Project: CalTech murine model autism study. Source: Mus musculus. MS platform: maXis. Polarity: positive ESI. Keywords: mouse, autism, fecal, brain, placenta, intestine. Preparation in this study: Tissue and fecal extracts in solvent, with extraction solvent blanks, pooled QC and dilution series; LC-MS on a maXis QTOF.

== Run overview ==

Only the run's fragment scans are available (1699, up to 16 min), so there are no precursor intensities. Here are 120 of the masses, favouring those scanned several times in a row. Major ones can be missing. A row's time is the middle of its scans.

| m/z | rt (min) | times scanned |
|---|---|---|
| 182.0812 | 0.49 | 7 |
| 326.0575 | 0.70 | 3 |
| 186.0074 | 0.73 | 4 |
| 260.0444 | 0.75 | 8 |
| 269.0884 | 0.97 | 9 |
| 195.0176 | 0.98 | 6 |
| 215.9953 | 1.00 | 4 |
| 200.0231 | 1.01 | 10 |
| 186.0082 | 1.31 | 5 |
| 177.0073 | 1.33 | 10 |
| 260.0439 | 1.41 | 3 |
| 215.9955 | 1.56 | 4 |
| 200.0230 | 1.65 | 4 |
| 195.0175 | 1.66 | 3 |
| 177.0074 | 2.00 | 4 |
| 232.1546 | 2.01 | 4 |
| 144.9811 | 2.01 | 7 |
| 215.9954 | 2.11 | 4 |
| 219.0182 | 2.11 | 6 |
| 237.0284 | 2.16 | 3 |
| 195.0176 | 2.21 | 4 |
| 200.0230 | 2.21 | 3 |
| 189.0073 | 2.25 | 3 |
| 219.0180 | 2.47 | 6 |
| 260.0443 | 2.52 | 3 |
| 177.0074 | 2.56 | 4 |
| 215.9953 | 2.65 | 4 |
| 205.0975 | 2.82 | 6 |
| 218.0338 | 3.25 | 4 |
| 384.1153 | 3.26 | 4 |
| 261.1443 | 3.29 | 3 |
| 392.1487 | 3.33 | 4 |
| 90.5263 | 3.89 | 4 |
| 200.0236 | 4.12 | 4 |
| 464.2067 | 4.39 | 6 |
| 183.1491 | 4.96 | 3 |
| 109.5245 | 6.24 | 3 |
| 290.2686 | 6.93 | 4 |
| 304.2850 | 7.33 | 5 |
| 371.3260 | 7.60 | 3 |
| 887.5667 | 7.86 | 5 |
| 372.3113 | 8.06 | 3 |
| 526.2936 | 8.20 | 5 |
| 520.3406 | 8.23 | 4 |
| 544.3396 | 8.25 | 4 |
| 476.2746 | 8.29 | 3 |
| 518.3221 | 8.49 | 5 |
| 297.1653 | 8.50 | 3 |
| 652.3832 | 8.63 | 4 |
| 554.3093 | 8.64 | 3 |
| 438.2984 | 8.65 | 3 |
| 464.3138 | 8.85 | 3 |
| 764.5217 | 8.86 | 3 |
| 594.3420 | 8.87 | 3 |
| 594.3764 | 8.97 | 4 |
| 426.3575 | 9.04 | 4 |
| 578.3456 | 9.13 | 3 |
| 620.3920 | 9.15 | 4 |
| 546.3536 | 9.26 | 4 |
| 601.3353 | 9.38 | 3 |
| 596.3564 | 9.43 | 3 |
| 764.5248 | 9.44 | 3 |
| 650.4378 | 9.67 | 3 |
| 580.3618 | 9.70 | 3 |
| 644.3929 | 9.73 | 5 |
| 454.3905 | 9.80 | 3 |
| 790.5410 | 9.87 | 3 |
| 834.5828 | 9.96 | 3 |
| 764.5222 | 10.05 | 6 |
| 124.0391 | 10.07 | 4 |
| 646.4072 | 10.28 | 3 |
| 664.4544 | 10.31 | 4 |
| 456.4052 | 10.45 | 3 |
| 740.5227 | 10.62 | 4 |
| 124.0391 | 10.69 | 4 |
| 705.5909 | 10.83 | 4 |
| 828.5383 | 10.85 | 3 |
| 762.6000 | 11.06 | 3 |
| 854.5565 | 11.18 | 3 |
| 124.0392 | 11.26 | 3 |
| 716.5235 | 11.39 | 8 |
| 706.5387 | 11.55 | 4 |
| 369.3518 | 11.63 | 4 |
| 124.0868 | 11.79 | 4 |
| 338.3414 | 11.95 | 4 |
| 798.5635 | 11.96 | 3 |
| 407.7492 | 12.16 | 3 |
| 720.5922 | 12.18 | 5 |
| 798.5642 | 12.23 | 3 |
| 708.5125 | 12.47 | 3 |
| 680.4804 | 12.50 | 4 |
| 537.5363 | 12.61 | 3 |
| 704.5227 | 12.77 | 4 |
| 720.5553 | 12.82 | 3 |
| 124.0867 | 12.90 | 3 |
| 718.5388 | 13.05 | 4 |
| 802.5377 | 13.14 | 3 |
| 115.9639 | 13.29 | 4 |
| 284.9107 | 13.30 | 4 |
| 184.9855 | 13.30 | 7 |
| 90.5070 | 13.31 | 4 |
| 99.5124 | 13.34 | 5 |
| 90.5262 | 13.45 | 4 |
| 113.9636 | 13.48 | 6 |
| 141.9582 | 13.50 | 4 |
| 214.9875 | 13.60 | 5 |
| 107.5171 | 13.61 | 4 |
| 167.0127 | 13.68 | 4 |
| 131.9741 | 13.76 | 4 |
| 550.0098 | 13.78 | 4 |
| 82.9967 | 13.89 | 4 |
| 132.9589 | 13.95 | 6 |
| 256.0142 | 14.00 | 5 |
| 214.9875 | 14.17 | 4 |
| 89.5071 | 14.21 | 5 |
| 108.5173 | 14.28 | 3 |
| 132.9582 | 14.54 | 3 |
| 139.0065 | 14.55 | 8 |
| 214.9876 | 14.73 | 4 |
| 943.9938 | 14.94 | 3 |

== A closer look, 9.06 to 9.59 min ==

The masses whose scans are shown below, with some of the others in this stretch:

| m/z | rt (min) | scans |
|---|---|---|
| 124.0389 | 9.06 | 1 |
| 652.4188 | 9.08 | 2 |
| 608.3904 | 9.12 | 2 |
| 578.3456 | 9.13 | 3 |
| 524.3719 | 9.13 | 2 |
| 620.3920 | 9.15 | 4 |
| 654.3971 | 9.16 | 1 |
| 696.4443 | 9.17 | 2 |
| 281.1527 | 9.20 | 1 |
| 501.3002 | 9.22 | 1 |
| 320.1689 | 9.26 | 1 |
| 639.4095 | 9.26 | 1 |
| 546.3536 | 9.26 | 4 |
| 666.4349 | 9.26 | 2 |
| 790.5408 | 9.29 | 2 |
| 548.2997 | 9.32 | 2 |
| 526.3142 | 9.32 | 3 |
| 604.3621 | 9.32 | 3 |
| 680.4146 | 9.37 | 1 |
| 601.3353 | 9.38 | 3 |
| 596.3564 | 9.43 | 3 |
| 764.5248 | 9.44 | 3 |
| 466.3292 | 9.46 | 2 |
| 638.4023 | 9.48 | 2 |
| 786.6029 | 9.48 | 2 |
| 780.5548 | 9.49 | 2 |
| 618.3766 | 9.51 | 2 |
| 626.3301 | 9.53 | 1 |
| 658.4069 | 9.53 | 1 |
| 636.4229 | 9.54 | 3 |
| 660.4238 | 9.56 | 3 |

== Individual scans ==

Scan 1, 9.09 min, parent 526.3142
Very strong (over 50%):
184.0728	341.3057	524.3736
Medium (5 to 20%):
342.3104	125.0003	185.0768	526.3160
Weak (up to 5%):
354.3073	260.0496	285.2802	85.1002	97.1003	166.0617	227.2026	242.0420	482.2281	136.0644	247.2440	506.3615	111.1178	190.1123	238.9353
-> Likely the lipid LPS 18:0 (C24H48NO9P, [M+H]+).
Annotated peaks: 526.3160 C24H49NO9P+ (precursor); 341.3057 C21H41O3+; 184.0728 C5H15NO4P+; 125.0003 C2H6O4P+

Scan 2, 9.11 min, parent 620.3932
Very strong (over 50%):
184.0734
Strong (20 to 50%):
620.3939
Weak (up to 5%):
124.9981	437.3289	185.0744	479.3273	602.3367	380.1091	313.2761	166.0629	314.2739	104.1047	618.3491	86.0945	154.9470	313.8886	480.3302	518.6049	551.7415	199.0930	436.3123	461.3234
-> Ion C31H59NO9P+, likely [M+H]+ of C31H58NO9P; structure open. Likely class: Glycerophospholipids.
Annotated peaks: 620.3939 C31H59NO9P+ (precursor); 184.0734 C5H15NO4P+

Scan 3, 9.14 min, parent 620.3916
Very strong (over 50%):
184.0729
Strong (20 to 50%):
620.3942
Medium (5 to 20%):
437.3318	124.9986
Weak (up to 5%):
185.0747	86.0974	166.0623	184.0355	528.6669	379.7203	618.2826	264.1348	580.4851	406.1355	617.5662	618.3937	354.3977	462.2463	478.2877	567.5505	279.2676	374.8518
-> Ion C31H59NO9P+, likely [M+H]+ of C31H58NO9P; structure open. Likely class: Glycerophospholipids.
Annotated peaks: 620.3942 C31H59NO9P+ (precursor); 184.0729 C5H15NO4P+; 124.9986 C2H6O4P+

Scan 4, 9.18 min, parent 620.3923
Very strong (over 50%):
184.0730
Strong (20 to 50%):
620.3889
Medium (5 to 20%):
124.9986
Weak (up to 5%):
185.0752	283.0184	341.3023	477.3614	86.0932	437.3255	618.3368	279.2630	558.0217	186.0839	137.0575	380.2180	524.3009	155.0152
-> Ion C31H59NO9P+, likely [M+H]+ of C31H58NO9P; structure open. Likely class: Glycerophospholipids.
Annotated peaks: 620.3889 C31H59NO9P+ (precursor); 184.0730 C5H15NO4P+; 124.9986 C2H6O4P+

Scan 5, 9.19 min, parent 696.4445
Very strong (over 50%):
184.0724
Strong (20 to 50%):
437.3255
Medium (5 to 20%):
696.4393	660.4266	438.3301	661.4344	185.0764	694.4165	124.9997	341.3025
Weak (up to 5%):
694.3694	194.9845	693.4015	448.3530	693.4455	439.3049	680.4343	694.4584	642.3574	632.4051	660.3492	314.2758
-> Mass differences fit 2 H2O to 660.4266. Tentative formulas, best first: C34H67NO11P+, score 0.24. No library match.

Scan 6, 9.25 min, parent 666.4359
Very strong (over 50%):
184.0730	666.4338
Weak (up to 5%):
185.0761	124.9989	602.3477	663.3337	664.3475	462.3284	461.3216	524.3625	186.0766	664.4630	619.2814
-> Likely the lipid PC 25:1;O2 (C33H64NO10P, [M+H]+).
Annotated peaks: 666.4338 C33H65NO10P+ (precursor); 184.0730 C5H15NO4P+

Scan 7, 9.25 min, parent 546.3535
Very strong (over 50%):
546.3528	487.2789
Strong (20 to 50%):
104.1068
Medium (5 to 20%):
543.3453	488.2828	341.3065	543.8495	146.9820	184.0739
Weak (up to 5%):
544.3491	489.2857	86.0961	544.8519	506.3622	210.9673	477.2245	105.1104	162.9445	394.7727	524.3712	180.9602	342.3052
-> Likely the lipid LPC 18:0 (C26H54NO7P, [M+Na]+).
Annotated peaks: 487.2789 C23H45NaO7P+ loss of C3H9N; 146.9820 C2H5NaO4P+; 104.1068 C5H14NO+; 86.0961 C5H12N+

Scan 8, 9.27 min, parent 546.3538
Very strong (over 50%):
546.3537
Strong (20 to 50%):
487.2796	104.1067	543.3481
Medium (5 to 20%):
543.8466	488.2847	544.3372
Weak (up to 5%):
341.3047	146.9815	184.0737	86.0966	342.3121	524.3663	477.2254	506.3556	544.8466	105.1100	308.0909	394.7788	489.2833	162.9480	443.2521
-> Likely the lipid LPC 18:0 (C26H54NO7P, [M+Na]+).
Annotated peaks: 546.3537 C26H54NNaO7P+ (precursor); 487.2796 C23H45NaO7P+ loss of C3H9N; 341.3047 C21H41O3+; 146.9815 C2H5NaO4P+; 104.1067 C5H14NO+; 86.0966 C5H12N+

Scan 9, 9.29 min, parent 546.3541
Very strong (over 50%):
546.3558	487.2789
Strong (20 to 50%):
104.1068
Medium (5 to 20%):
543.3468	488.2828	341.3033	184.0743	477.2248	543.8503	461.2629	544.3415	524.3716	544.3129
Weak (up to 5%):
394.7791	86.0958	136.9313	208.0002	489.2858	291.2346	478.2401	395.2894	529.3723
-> Likely the lipid LPC 18:0 (C26H54NO7P, [M+Na]+).
Annotated peaks: 546.3558 C26H54NNaO7P+ (precursor); 487.2789 C23H45NaO7P+ loss of C3H9N; 461.2629 C21H43NaO7P+ loss of C5H11N; 341.3033 C21H41O3+; 104.1068 C5H14NO+; 86.0958 C5H12N+

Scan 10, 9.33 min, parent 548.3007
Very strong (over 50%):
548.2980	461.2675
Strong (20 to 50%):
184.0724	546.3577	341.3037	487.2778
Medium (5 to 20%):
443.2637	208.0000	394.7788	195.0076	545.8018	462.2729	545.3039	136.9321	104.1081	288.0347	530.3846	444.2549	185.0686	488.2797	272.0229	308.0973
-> This mass peaks at the same time as that of scan 1, and together they fit one molecule, C24H48NO9P, as [M+H]+ there and [M+Na]+ here. From this scan alone: Formula: undetermined. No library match.

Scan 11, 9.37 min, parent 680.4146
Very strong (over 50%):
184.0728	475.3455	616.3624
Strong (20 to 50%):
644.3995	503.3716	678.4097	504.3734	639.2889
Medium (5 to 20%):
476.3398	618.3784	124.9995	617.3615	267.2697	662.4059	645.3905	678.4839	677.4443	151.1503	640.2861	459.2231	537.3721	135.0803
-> Mass differences fit H2O to 662.4059. Formula: undetermined. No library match.

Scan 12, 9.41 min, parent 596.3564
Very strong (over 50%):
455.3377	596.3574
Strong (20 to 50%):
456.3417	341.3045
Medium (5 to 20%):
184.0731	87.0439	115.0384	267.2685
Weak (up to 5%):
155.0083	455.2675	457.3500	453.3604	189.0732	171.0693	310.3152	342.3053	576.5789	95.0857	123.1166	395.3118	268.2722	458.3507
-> The ion is C28H55NO10P+. Likely class: Glycerophospholipids.
Annotated peaks: 596.3574 C28H55NO10P+ (precursor); 457.3500 C26H49O6+; 455.3377 C26H47O6+; 341.3045 C21H41O3+; 267.2685 C18H35O+; 184.0731 C5H15NO4P+; 115.0384 C5H7O3+; 87.0439 C4H7O2+

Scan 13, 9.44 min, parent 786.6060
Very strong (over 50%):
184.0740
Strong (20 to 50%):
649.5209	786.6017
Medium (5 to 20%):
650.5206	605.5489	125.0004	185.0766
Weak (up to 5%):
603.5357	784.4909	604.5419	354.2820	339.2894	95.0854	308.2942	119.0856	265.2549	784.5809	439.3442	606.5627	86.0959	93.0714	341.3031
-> Tentative composition C44H85NO8P+. Likely class: Glycerophospholipids. A better scan would help confirm this.
Annotated peaks: 786.6017 C44H85NO8P+ (precursor); 650.5206 C39H73NO4P+; 649.5209 C43H69O4+; 605.5489 C39H73O4+; 125.0004 C2H6O4P+

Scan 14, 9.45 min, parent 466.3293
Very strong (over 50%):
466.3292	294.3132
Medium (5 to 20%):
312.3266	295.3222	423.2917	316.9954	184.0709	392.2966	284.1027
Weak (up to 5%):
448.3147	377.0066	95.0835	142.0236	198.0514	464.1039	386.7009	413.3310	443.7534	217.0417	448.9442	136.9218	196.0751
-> A weak lead: LPE O-18:1, C23H48NO6P, [M+H]+.
Annotated peaks: 466.3292 C23H49NO6P+ (precursor); 448.3147 C23H47NO5P+ loss of H2O; 312.3266 C20H42NO+; 294.3132 C20H40N+; 198.0514 C5H13NO5P+

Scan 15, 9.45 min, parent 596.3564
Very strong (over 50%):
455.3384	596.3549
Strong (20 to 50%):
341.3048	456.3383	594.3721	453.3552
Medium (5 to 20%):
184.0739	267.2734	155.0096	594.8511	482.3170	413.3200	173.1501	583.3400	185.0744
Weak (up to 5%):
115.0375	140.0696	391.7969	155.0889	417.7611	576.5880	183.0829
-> The ion is C28H55NO10P+. Likely class: Glycerophospholipids. A better scan would help confirm this.
Annotated peaks: 596.3549 C28H55NO10P+ (precursor); 455.3384 C26H47O6+; 453.3552 C27H49O5+; 341.3048 C21H41O3+; 155.0096 C3H8O5P+; 140.0696 C7H10NO2+; 115.0375 C5H7O3+

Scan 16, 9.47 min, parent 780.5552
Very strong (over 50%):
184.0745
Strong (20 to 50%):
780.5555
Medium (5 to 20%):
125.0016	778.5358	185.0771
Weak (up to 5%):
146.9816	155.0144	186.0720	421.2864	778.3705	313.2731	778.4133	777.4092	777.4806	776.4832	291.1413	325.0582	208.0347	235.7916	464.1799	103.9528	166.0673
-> Ion C44H79NO8P+, likely [M+H]+ of C44H78NO8P; structure open. Likely class: Glycerophospholipids.

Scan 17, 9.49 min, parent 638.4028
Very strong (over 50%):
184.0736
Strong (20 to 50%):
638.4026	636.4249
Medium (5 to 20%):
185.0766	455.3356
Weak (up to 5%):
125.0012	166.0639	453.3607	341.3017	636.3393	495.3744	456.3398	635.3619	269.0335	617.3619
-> A weak lead: PC 23:1;O2, C31H60NO10P, [M+H]+.
Annotated peaks: 638.4026 C31H61NO10P+ (precursor); 455.3356 C26H47O6+; 184.0736 C5H15NO4P+

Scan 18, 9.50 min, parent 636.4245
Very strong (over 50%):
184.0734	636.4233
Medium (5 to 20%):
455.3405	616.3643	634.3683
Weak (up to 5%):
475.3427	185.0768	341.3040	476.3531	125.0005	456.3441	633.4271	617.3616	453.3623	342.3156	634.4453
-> Tentative composition C32H63NO9P+. Likely class: Glycerophospholipids.
Annotated peaks: 636.4233 C32H63NO9P+ (precursor); 475.3427 C29H47O5+; 184.0734 C5H15NO4P+

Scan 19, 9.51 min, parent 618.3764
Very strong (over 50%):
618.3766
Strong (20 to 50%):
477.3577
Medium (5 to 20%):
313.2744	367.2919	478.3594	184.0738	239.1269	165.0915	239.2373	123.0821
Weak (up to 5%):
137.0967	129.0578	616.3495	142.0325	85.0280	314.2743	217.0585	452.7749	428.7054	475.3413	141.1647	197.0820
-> Mass differences fit C2H8NO4P to 477.3577. Formula: undetermined. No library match.

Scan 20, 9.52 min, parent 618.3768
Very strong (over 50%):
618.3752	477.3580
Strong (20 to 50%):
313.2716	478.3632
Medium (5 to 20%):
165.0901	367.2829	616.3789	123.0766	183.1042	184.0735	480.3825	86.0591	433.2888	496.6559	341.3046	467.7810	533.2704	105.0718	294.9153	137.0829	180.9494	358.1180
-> Mass differences fit C2H8NO4P to 477.3580. Formula: undetermined. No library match.

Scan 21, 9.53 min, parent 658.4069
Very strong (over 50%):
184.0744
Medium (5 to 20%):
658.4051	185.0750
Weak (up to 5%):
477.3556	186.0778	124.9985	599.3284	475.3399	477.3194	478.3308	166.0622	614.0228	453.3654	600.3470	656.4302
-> Tentative composition C32H62NNaO9P+. Another ion of the same compound would help confirm this.

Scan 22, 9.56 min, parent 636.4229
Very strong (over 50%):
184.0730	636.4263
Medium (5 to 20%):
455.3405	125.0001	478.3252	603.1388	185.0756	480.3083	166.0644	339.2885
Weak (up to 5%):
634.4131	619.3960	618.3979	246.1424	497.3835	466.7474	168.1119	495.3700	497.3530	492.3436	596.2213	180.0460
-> Tentative composition C32H63NO9P+. Likely class: Glycerophospholipids.
Annotated peaks: 636.4263 C32H63NO9P+ (precursor); 619.3960 C32H60O9P+ loss of NH3; 480.3083 C23H47NO7P+; 478.3252 C24H49NO6P+; 339.2885 C21H39O3+; 184.0730 C5H15NO4P+; 166.0644 C12H8N+; 125.0001 C2H6O4P+

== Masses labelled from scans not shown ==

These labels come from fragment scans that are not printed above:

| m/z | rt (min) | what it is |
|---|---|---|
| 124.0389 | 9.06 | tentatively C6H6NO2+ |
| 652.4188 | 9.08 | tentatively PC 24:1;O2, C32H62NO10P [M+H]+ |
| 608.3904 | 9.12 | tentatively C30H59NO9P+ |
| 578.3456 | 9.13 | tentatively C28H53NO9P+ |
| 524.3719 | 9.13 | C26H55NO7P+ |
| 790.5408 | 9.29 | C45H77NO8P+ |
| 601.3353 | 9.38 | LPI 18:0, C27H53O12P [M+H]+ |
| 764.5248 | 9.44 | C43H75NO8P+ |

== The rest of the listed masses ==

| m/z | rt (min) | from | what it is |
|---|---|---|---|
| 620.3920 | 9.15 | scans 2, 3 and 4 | probably C31H58NO9P [M+H]+ |
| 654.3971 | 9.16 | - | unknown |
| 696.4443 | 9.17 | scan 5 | unknown |
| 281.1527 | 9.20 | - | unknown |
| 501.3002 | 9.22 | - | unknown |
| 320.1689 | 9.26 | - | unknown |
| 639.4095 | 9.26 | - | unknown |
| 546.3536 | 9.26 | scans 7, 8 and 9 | likely LPC 18:0, C26H54NO7P [M+Na]+ |
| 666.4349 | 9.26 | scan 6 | likely PC 25:1;O2, C33H64NO10P [M+H]+ |
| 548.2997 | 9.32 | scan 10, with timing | probably [M+Na]+ of the molecule that gives 526.3142 (likely LPS 18:0) |
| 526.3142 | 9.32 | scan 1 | likely LPS 18:0, C24H48NO9P [M+H]+ |
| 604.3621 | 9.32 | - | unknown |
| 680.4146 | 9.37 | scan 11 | unknown |
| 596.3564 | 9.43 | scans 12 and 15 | C28H55NO10P+ |
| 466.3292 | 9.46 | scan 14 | tentatively LPE O-18:1, C23H48NO6P [M+H]+ |
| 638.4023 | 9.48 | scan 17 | tentatively PC 23:1;O2, C31H60NO10P [M+H]+ |
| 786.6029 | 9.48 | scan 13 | tentatively C44H85NO8P+ |
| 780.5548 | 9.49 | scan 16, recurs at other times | probably C44H78NO8P [M+H]+ (perhaps background, or a peak's tail) |
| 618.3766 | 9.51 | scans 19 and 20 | unknown |
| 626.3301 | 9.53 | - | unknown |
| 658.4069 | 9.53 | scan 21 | tentatively C32H62NNaO9P+ |
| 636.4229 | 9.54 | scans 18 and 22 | tentatively C32H63NO9P+ |
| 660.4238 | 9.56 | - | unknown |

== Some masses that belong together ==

- At 9.32 min, 2 masses probably come from one molecule, likely LPS 18:0 (C24H48NO9P): 526.3142 [M+H]+ and 548.2997 [M+Na]+.